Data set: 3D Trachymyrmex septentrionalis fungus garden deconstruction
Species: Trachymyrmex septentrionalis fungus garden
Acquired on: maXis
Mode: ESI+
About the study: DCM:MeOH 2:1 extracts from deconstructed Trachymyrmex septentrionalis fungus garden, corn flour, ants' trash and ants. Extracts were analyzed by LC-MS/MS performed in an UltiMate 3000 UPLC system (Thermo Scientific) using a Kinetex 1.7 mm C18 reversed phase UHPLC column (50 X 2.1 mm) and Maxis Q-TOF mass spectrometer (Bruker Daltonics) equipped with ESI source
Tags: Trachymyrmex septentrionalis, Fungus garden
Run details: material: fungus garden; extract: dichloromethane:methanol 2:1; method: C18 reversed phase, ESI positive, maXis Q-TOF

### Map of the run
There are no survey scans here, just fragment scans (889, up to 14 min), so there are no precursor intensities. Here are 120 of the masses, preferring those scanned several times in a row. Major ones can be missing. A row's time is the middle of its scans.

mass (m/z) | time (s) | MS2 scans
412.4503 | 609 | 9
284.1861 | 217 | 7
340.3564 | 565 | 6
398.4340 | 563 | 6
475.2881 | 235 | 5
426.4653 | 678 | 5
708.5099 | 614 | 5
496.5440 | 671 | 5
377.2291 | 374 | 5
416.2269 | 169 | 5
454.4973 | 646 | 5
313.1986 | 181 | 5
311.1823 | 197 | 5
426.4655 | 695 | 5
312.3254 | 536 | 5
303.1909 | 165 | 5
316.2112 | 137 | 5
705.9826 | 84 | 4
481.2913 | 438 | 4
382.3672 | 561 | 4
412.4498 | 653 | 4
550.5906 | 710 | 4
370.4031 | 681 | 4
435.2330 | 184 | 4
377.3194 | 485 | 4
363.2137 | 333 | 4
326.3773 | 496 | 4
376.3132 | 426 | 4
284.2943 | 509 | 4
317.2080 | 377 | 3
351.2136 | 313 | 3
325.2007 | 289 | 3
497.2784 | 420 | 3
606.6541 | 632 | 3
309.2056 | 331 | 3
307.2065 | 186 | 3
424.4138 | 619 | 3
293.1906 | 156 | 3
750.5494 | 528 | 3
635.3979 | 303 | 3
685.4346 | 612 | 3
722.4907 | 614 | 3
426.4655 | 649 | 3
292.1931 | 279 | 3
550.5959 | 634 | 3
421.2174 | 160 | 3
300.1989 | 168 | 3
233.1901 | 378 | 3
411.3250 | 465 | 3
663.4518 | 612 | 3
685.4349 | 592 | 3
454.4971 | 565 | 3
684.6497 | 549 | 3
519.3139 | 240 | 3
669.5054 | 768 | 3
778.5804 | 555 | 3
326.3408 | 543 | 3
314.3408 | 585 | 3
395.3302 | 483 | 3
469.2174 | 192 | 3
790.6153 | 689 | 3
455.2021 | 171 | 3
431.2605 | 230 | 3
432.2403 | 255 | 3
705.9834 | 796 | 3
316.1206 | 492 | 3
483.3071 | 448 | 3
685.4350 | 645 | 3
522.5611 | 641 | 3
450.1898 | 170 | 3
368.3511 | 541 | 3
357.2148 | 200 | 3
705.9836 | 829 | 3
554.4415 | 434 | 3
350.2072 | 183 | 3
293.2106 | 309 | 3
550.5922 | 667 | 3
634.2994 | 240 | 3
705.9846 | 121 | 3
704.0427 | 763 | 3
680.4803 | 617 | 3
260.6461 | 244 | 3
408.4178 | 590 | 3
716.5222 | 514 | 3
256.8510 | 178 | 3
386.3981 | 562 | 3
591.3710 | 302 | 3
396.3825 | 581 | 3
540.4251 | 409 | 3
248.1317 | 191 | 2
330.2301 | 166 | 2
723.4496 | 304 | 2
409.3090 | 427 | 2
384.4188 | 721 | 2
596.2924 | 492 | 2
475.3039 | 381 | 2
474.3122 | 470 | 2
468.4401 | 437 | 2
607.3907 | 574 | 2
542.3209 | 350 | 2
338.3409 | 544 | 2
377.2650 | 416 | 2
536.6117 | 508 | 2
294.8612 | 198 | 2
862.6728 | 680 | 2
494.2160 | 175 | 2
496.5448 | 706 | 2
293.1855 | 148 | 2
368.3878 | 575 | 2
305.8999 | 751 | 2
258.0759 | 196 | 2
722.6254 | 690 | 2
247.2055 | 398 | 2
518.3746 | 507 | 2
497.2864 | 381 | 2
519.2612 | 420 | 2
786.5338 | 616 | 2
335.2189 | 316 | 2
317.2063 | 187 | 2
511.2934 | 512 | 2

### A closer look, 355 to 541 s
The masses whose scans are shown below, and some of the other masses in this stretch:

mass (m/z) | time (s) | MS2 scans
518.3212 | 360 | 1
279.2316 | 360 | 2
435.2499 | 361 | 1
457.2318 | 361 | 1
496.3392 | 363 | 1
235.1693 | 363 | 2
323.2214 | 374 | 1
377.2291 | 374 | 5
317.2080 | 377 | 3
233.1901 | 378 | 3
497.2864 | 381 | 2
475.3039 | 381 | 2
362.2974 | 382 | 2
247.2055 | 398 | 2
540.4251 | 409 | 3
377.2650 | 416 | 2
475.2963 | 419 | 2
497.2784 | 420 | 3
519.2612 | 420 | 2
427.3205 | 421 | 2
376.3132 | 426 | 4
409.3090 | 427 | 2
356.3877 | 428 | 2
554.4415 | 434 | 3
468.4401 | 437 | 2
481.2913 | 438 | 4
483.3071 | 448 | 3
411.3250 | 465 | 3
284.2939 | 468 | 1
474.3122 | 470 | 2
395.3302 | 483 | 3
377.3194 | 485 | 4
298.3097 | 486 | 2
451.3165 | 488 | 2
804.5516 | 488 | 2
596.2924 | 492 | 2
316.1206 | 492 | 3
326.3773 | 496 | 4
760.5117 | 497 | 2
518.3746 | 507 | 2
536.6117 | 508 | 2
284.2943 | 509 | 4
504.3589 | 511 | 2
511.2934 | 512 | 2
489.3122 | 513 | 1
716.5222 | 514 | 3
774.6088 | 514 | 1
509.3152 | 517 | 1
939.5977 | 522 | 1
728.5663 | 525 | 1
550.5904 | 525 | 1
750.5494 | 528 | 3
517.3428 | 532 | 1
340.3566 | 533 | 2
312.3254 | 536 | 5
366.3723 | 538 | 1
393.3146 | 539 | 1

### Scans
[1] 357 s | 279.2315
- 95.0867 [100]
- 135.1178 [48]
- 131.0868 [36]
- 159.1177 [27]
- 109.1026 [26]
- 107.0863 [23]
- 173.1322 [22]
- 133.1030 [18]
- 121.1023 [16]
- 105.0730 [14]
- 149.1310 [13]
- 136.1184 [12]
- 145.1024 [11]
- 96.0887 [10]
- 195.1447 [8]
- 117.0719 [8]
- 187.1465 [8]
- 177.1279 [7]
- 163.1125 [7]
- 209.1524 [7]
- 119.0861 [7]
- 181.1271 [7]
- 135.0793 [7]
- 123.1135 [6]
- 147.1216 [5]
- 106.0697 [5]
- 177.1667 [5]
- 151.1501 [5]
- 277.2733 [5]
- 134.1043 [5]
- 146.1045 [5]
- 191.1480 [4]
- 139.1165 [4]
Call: A weak lead: FA 18:3, C18H30O2, [M+H]+. Estimated probability 0.52.
Annotated peaks:
  95.0867: C7H11+
  107.0863: C8H11+
  109.1026: C8H13+
  119.0861: C9H11+
  121.1023: C9H13+
  131.0868: C10H11+
  135.1178: C10H15+
  145.1024: C11H13+
  163.1125: C11H15O+
  177.1279: C12H17O+

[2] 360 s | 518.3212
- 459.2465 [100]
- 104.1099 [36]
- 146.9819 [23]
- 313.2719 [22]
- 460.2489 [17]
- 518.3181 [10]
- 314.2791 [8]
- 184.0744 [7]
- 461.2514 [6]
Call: The ion is C24H50NNaO7P+. This scan alone may not settle the call.

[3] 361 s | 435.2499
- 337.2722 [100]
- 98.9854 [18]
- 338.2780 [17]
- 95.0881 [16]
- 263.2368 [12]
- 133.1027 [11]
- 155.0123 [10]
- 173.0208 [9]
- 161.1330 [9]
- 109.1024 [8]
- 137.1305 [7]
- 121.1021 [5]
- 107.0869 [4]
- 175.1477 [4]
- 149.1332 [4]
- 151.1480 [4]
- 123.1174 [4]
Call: The ion is C21H40O7P+.

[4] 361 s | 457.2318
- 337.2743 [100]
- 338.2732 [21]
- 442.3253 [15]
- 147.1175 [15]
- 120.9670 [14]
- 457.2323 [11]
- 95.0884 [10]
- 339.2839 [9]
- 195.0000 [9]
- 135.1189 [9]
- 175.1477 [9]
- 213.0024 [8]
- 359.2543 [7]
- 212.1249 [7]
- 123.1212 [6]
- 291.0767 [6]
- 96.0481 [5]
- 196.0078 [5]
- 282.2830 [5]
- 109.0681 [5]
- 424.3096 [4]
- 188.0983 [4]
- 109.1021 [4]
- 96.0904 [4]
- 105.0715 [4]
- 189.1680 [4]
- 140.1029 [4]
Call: Probably LPA 18:2, C21H39O7P, as [M+Na]+. This scan alone may not settle the call. Estimated probability 0.70.
Annotated peaks:
  109.1021: C8H13+
  147.1175: C11H15+
  175.1477: C13H19+
  337.2743: C19H38NaO3+
  457.2323: C21H39NaO7P+ (precursor)

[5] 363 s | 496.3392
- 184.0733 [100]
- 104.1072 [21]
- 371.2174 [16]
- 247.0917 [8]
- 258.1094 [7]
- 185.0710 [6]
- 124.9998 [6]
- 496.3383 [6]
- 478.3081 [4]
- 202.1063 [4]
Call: [M+H]+ of LPC 16:0, C24H50NO7P (rule-based lipid annotation).
Annotated peaks:
  104.1072: C5H14NO+
  124.9998: C2H6O4P+
  184.0733: C5H15NO4P+
  258.1094: C8H21NO6P+
  496.3383: C24H51NO7P+ (precursor)

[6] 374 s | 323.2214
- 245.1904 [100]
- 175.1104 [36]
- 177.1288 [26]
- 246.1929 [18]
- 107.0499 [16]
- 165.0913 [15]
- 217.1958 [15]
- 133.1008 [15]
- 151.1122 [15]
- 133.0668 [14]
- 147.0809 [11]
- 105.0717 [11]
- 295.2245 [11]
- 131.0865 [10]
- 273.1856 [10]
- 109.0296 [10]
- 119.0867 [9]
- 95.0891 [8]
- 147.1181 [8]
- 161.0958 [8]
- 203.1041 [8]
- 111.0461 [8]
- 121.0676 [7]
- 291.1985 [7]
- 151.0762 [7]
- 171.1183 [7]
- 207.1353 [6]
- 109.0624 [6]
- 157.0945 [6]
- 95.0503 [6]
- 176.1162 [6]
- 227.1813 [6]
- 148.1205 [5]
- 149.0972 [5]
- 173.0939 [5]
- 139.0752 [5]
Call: Ion C19H31O4+, likely [M+H]+ of C19H30O4; structure open. Estimated probability 0.78.
Annotated peaks:
  95.0503: C6H7O+
  107.0499: C7H7O+
  109.0296: C6H5O2+
  119.0867: C9H11+
  131.0865: C10H11+
  133.1008: C10H13+
  139.0752: C8H11O2+
  147.0809: C10H11O+
  147.1181: C11H15+
  149.0972: C10H13O+
  151.0762: C9H11O2+
  151.1122: C10H15O+
  161.0958: C11H13O+
  165.0913: C10H13O2+
  171.1183: C13H15+
  177.1288: C12H17O+
  217.1958: C16H25+
  227.1813: C17H23+
  245.1904: C17H25O+
  273.1856: C18H25O2+
  291.1985: C18H27O3+

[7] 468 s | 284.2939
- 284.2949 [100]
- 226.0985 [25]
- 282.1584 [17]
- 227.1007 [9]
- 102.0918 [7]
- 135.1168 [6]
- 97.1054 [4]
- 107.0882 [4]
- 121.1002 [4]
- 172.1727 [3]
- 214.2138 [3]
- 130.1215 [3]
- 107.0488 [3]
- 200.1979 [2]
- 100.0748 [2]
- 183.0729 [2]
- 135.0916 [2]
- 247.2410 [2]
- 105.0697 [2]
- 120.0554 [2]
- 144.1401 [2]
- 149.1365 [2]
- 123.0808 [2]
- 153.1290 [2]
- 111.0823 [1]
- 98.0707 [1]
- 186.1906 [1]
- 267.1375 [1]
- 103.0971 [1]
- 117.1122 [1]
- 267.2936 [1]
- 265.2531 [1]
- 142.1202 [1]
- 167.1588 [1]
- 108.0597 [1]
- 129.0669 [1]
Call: Best ion formula, uncertain: C18H38NO+. This scan alone may not settle the call.

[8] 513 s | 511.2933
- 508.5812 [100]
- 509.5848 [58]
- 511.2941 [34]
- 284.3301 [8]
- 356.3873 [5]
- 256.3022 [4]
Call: The ion is C29H45NaO4P+. Another ion of the same compound would help confirm this. Much of the strong signal is not assigned to this ion.

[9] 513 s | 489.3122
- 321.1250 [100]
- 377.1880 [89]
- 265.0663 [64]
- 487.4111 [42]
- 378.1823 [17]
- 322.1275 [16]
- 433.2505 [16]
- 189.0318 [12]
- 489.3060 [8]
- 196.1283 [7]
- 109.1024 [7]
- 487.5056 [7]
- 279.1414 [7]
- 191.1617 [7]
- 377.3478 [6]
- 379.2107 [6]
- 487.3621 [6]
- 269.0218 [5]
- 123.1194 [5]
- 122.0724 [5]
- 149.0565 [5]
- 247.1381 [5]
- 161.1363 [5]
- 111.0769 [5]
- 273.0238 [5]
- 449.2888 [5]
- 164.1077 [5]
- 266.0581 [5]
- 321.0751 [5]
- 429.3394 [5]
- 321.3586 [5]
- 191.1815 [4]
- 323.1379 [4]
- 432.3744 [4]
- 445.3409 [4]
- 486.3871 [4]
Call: Best ion formula, uncertain: C29H46O4P+. This scan alone may not settle the call. Estimated probability 0.79.
Annotated peaks:
  109.1024: C8H13+
  189.0318: C7H10O4P+
  321.1250: C17H22O4P+
  377.1880: C21H30O4P+
  433.2505: C25H38O4P+

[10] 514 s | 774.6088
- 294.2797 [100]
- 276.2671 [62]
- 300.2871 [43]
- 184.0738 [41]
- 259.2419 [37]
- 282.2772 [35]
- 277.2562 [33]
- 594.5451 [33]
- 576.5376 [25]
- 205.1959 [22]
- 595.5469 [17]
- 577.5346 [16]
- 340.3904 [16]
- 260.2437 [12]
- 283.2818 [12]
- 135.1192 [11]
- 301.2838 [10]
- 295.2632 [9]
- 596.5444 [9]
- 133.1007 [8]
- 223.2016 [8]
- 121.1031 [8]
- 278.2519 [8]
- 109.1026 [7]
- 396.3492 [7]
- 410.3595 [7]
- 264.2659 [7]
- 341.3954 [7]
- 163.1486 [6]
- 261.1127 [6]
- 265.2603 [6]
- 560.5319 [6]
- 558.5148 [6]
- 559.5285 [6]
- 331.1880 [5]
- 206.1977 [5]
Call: Precursor loses C6H12O6 to 594.5451. Fragments with one fitting formula: 163.1486 C12H19+, 109.1026 C8H13+. No formula scored well. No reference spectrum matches.

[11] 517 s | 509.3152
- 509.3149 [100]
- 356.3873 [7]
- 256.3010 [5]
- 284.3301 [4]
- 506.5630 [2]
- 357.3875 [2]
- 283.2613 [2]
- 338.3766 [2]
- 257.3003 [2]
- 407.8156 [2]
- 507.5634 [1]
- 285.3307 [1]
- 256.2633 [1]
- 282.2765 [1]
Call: The ion is C30H47NaO3P+. Another ion of the same compound would help confirm this.

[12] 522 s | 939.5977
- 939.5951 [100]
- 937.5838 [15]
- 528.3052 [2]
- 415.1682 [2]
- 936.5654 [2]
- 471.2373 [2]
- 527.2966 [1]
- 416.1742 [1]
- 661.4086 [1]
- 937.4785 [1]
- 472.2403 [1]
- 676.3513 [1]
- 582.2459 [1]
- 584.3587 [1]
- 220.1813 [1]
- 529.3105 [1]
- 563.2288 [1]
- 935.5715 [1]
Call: Best ion formula, uncertain: C56H84NaO10+. Another ion of the same compound would help confirm this.

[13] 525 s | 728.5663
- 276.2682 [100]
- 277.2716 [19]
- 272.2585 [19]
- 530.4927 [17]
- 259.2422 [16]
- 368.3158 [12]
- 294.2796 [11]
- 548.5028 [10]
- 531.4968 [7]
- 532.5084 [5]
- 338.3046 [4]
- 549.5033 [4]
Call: [M+H]+ of HexCer 35:2;O3, C41H77NO9. Estimated probability 0.96.
Annotated peaks:
  259.2422: C19H31+
  272.2585: C16H34NO2+
  276.2682: C19H34N+
  294.2796: C19H36NO+
  338.3046: C21H40NO2+
  368.3158: C22H42NO3+
  532.5084: C35H66NO2+
  548.5028: C35H66NO3+

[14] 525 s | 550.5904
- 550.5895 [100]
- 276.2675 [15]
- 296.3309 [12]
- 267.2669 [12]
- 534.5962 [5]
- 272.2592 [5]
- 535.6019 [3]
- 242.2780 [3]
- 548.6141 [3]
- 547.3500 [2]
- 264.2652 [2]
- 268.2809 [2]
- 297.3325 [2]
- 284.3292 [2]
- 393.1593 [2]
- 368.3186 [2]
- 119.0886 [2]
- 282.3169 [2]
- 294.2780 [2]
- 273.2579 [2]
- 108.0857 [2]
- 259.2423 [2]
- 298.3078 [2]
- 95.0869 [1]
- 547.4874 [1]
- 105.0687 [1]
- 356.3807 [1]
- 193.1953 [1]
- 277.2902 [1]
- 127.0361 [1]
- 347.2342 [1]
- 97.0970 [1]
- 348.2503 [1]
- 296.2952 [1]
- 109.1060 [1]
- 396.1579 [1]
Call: Fragments with one fitting formula: 95.0869 C7H11+. No formula scored well. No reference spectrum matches.

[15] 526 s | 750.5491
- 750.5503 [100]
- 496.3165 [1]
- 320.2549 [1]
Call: Comes out with scan 13, and together they fit one molecule, C41H77NO9, as [M+H]+ there and [M+Na]+ here. That would make the ion C41H77NNaO9+.

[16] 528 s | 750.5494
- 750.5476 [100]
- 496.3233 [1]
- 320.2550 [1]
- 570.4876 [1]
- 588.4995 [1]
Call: Comes out with scan 13, and the two masses fit one molecule, C41H77NO9, as [M+H]+ there and [M+Na]+ here. That would make the ion C41H77NNaO9+.
Annotated peaks:
  320.2550: C18H35NNaO2+
  496.3233: C25H47NNaO7+
  570.4876: C35H65NNaO3+
  588.4995: C35H67NNaO4+
  750.5476: C41H77NNaO9+ (precursor)

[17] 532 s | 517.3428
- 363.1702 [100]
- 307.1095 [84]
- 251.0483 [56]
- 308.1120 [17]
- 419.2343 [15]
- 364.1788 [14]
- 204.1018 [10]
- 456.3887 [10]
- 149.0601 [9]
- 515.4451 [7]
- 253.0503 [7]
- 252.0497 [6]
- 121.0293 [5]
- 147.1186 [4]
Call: Ion C31H50O4P+, likely [M+H]+ of C31H49O4P; structure open. Estimated probability 0.91. Class: Organic phosphoric acids and derivatives.
Possible structures for C31H49O4P [M+H]+ (probability):
  CC(C)OP(=O)(Oc1ccc(C(C)(C)C)cc1C(C)(C)C)Oc1ccc(C(C)(C)C)cc1C(C)(C)C (in silico) (14%)
  CCCOP(=O)(Oc1ccc(C(C)(C)C)cc1C(C)(C)C)Oc1ccc(C(C)(C)C)cc1C(C)(C)C (in silico) (6%)
  something else (80%)
Annotated peaks:
  307.1095: C16H20O4P+
  364.1788: C20H29O4P+•
  419.2343: C24H36O4P+

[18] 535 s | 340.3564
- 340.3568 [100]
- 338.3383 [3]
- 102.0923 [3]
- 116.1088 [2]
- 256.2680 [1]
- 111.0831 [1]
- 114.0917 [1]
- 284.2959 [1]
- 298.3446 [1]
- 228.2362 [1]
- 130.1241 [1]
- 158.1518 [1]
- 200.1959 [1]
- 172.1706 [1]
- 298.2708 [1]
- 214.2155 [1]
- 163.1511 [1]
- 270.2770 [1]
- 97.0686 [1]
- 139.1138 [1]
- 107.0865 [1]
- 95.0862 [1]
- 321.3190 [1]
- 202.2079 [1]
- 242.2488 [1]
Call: The ion is C22H46NO+. This scan alone may not settle the call.

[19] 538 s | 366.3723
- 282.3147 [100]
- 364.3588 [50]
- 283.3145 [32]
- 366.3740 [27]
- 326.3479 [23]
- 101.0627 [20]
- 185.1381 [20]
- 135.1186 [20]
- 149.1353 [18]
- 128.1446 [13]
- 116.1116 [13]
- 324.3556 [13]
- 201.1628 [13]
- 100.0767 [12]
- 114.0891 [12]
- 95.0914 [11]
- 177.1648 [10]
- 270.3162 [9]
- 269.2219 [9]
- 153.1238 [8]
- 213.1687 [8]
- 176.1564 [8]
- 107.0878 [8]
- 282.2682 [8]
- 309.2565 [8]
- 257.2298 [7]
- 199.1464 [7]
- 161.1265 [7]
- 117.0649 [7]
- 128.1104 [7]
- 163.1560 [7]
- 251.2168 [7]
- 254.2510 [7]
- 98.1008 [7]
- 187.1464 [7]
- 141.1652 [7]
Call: Best ion formula, uncertain: C24H48NO+.

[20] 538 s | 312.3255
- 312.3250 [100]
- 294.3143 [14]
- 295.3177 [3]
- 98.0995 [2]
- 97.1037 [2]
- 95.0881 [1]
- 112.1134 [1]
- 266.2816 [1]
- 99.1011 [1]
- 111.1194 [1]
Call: The ion is C20H42NO+. This scan alone may not settle the call.

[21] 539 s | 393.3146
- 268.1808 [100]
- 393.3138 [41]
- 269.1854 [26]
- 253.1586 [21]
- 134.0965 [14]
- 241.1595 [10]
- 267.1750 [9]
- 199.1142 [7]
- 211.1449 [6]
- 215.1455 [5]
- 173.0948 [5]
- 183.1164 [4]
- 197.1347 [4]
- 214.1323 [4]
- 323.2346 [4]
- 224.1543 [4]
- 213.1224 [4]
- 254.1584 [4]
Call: Best ion formula, uncertain: C28H41O+. This scan alone may not settle the call.

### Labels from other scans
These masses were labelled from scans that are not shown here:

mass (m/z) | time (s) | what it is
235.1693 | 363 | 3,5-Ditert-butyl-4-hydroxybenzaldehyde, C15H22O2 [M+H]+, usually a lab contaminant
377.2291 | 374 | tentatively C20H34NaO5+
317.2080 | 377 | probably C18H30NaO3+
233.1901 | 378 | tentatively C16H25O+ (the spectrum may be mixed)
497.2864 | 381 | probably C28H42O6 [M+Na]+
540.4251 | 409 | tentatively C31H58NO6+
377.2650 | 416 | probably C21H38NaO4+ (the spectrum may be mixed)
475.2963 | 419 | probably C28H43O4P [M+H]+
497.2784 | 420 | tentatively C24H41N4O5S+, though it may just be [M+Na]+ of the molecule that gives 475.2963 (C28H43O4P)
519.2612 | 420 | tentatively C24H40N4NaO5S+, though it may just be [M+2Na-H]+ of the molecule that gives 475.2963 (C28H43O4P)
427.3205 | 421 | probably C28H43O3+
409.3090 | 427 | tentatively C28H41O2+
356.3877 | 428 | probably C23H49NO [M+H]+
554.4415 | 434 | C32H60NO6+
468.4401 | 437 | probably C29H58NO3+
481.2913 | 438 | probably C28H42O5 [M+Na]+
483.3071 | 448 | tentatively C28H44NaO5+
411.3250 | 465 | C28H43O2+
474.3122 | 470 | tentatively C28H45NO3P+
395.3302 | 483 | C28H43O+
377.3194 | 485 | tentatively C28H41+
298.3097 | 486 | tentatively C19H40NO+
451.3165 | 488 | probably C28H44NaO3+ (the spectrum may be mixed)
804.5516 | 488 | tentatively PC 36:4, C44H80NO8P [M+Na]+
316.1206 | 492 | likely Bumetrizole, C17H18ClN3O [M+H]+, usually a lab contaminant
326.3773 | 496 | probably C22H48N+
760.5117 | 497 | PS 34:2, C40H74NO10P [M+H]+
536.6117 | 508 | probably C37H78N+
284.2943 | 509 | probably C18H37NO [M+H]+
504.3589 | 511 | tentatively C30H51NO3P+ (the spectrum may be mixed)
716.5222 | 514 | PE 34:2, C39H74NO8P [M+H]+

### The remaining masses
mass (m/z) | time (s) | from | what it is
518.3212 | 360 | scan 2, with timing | probably [M+Na]+ of the molecule that gives 496.3392 (LPC 16:0)
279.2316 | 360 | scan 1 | tentatively FA 18:3, C18H30O2 [M+H]+
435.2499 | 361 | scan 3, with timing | probably [M+H]+ of the molecule that gives 457.2318 (likely LPA 18:2)
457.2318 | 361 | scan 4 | likely LPA 18:2, C21H39O7P [M+Na]+
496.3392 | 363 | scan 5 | LPC 16:0, C24H50NO7P [M+H]+
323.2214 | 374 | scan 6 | probably C19H30O4 [M+H]+
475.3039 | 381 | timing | probably [M+H]+ of the molecule that gives 497.2864 (C28H42O6)
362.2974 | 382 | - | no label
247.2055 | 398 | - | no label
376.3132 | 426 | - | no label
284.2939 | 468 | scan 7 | tentatively C18H38NO+
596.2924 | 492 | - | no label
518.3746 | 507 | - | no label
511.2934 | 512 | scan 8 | probably C29H45NaO4P+ (the spectrum may be mixed)
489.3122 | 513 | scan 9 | tentatively C29H46O4P+
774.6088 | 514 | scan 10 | no label
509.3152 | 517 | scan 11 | probably C30H47NaO3P+
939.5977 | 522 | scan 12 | tentatively C56H84NaO10+
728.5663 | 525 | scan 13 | HexCer 35:2;O3, C41H77NO9 [M+H]+
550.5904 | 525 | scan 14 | no label
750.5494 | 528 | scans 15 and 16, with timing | probably [M+Na]+ of the molecule that gives 728.5663 (HexCer 35:2;O3)
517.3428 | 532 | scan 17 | probably C31H49O4P [M+H]+
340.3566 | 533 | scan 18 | probably C22H46NO+
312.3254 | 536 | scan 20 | probably C20H42NO+
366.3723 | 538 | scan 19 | tentatively C24H48NO+
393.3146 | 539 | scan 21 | tentatively C28H41O+

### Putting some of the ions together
- At 361 s, 2 masses probably come from one molecule, likely LPA 18:2 (C21H39O7P): 457.2318 [M+Na]+ and 435.2499 [M+H]+.
- At 363 s, 2 masses probably come from one molecule, LPC 16:0 (C24H50NO7P): 496.3392 [M+H]+ and 518.3212 [M+Na]+.
- At 381 s, 2 masses probably come from one molecule, C28H42O6: 497.2864 [M+Na]+ and 475.3039 [M+H]+.
- At 525 s, 2 masses probably come from one molecule, HexCer 35:2;O3 (C41H77NO9): 728.5663 [M+H]+ and 750.5494 [M+Na]+.